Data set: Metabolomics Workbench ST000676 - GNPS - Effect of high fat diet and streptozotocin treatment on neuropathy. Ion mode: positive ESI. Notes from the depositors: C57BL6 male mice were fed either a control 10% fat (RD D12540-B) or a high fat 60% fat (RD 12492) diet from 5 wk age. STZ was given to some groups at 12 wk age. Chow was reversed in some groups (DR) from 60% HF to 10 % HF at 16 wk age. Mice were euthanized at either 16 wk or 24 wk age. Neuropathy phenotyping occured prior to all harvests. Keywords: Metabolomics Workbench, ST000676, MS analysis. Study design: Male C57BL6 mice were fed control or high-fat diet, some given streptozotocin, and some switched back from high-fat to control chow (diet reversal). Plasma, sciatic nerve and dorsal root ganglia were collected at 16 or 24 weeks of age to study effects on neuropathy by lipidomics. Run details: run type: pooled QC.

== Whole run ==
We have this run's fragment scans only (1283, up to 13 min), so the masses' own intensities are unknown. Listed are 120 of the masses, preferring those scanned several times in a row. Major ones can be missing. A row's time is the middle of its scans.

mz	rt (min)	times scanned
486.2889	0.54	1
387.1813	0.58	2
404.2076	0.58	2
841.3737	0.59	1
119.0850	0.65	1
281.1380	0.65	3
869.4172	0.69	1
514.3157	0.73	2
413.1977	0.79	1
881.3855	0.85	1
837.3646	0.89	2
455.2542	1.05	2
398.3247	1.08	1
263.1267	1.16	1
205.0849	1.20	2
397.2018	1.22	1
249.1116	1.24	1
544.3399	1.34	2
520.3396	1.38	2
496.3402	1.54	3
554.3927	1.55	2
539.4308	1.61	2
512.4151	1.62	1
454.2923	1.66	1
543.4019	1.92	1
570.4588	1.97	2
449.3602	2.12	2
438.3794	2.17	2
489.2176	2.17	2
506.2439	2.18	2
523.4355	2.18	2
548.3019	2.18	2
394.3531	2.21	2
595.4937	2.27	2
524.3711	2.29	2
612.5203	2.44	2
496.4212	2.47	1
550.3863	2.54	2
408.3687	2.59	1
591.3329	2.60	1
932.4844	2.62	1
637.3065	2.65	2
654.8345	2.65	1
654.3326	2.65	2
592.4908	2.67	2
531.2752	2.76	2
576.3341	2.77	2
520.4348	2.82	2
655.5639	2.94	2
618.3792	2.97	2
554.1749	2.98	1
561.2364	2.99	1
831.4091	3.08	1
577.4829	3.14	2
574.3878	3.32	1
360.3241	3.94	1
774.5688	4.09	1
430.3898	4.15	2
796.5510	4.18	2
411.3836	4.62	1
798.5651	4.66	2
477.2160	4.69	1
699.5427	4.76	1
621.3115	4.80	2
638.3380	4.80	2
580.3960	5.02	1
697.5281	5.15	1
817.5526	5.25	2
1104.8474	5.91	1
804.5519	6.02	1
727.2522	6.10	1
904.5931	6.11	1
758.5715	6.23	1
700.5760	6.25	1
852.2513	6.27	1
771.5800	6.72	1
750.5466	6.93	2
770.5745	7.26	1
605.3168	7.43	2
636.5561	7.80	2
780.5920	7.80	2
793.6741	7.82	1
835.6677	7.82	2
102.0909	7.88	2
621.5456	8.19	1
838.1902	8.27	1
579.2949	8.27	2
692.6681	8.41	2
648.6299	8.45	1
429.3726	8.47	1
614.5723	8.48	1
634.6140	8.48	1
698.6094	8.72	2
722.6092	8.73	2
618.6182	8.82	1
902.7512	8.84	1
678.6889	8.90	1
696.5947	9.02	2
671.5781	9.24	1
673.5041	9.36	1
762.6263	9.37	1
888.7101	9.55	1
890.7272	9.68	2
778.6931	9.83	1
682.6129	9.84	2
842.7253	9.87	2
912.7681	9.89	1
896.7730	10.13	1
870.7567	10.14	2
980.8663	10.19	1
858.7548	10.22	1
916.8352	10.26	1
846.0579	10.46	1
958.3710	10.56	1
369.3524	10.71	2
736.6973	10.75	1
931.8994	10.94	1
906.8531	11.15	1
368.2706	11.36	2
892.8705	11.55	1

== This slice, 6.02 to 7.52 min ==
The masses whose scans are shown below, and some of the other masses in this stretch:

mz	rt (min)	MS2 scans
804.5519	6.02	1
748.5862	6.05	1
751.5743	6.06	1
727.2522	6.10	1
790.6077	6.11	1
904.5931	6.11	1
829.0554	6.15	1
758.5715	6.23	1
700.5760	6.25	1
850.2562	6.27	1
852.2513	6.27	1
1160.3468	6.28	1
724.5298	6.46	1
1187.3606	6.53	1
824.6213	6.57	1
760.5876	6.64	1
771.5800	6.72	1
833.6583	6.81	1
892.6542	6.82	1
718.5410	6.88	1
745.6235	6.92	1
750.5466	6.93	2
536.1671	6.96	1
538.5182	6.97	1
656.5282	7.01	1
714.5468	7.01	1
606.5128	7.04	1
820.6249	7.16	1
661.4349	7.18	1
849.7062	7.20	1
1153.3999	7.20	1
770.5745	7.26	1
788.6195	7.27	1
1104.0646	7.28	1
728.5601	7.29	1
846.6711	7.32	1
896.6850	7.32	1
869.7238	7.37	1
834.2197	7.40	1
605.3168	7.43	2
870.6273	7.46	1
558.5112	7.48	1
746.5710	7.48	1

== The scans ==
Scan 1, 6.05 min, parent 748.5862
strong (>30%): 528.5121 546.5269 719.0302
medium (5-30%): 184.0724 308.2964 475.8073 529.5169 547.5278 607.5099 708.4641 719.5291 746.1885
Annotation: Tentative composition C41H83NO8P+. Estimated probability 0.85. Class: Glycerophospholipids. A better scan would help confirm this.
Peaks: 184.0724 C5H15NO4P+ | 308.2964 C20H38NO+ | 546.5269 C36H68NO2+

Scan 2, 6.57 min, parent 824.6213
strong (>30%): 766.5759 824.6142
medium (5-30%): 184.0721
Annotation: Tentative composition C47H87NO8P+.
Peaks: 184.0721 C5H15NO4P+ | 766.5759 C44H81NO7P+ loss of C3H6O | 824.6142 C47H87NO8P+ (precursor)

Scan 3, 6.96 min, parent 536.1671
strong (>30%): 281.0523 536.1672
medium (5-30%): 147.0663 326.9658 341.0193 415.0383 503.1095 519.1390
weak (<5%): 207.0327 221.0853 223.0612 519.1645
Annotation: Likely siloxane background ion. Estimated probability 0.95.

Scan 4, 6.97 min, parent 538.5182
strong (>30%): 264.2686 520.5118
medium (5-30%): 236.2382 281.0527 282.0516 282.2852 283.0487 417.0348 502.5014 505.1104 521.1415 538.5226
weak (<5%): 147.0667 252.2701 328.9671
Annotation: Tentatively the lipid Cer 34:1;O2 (C34H67NO3, [M+H]+). A better scan would help confirm this. Estimated probability 0.57.
Peaks: 236.2382 C16H30N+ | 252.2701 C17H34N+ | 264.2686 C18H34N+ | 520.5118 C34H66NO2+ loss of H2O | 538.5226 C34H68NO3+ (precursor)

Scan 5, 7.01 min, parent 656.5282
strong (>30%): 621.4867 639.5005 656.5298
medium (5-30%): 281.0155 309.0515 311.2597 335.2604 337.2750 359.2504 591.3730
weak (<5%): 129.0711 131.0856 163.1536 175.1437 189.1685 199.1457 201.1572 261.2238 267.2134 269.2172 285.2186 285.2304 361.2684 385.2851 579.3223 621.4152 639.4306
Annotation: Mass differences fit NH3 to 639.5005, H2O + NH3 to 621.4867. Formula: undetermined. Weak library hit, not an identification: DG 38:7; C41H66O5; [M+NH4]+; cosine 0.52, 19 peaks.

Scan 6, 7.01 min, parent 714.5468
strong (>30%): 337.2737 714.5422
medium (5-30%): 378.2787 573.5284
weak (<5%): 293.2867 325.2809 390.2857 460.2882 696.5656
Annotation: Tentative composition C40H77NO7P+.
Peaks: 337.2737 C21H37O3+ | 714.5422 C40H77NO7P+ (precursor)

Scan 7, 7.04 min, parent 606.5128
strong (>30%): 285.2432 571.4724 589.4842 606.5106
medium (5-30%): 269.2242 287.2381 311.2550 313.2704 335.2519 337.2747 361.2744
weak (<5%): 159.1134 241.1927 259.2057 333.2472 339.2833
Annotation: Lipid: DG 14:0_20:4 (C37H64O5, [M+NH4]+).
Peaks: 259.2057 C18H27O+ | 285.2432 C17H33O3+ | 287.2381 C20H31O+ | 337.2747 C21H37O3+ | 361.2744 C23H37O3+ | 571.4724 C37H63O4+ loss of H2O + NH3 | 589.4842 C37H65O5+ loss of NH3 | 606.5106 C37H68NO5+ (precursor)

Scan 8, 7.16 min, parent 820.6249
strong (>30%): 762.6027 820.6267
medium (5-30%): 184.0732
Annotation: Tentative composition C48H87NO7P+. A better scan would help confirm this.

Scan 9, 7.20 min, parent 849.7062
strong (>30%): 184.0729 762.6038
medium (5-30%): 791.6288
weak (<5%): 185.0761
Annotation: Ion formula C47H98N2O8P+; adduct and structure open. Estimated probability 0.96.
Peaks: 184.0729 C5H15NO4P+ | 762.6038 C42H85NO8P+ loss of C5H13N | 791.6288 C43H88N2O8P+ loss of C4H10

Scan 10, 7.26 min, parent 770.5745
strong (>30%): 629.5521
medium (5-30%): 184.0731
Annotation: Ion formula C43H81NO8P+; adduct and structure open. Estimated probability 1.00. Class: Glycerophospholipids.
Peaks: 184.0731 C5H15NO4P+ | 629.5521 C41H73O4+

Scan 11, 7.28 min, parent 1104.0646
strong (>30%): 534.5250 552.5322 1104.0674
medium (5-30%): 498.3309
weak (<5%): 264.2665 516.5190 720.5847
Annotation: Tentative composition C70H139N2O6+. Some main peaks are unassigned, so the spectrum may be mixed.

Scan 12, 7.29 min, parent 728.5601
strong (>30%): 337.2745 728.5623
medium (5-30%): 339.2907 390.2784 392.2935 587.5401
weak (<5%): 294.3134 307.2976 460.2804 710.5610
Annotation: Tentatively the lipid PE O-36:3 (C41H78NO7P, [M+H]+). Estimated probability 0.51.
Peaks: 307.2976 C21H39O+ | 337.2745 C21H37O3+ | 339.2907 C21H39O3+ | 460.2804 C23H43NO6P+ | 587.5401 C39H71O3+ | 728.5623 C41H79NO7P+ (precursor)

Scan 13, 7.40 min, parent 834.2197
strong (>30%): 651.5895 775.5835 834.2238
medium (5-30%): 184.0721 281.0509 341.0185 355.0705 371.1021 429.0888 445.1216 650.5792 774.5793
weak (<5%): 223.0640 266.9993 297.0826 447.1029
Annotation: Likely siloxane background ion. A better scan would help confirm this. Estimated probability 0.93.

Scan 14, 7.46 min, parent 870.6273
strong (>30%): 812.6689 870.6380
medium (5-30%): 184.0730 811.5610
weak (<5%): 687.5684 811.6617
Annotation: Ion formula C48H89NO10P+; adduct and structure open. A better scan would help confirm this.

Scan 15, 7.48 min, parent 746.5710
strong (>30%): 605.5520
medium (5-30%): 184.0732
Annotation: Ion formula C41H81NO8P+; adduct and structure open. Estimated probability 0.99. Class: Glycerophospholipids.
Peaks: 184.0732 C5H15NO4P+ | 605.5520 C39H73O4+

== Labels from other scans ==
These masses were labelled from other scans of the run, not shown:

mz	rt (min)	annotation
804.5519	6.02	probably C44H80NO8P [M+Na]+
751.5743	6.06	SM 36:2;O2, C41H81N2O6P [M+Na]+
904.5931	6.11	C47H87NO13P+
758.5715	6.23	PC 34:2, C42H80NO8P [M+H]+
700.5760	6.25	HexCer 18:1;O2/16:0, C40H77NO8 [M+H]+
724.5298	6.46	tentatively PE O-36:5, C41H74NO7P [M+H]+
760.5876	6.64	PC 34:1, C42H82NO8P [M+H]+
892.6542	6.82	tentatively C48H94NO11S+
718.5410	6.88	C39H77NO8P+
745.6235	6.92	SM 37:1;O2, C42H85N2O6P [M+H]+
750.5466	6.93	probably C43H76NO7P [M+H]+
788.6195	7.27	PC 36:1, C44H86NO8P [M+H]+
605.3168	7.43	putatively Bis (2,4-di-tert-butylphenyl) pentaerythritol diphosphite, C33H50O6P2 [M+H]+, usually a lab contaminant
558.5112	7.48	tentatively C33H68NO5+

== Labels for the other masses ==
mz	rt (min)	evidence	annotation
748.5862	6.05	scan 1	tentatively C41H83NO8P+
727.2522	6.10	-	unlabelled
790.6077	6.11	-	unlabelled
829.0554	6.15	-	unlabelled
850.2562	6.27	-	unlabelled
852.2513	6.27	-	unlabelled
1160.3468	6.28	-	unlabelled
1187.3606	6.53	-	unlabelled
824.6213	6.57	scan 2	tentatively C47H87NO8P+
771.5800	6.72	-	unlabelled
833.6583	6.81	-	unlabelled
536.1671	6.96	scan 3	probably a siloxane background ion
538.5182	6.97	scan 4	tentatively Cer 34:1;O2, C34H67NO3 [M+H]+
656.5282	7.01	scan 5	unlabelled
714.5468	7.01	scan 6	tentatively C40H77NO7P+
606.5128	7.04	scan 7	DG 14:0_20:4, C37H64O5 [M+NH4]+
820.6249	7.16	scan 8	tentatively C48H87NO7P+
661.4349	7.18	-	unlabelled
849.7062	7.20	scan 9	C47H98N2O8P+
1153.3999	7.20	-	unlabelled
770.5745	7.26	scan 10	C43H81NO8P+
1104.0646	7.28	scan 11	tentatively C70H139N2O6+ (the spectrum may be mixed)
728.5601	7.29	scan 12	tentatively PE O-36:3, C41H78NO7P [M+H]+
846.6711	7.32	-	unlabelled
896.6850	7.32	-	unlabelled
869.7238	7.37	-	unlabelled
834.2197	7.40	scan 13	probably a siloxane background ion
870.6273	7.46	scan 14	probably C48H89NO10P+
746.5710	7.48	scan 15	C41H81NO8P+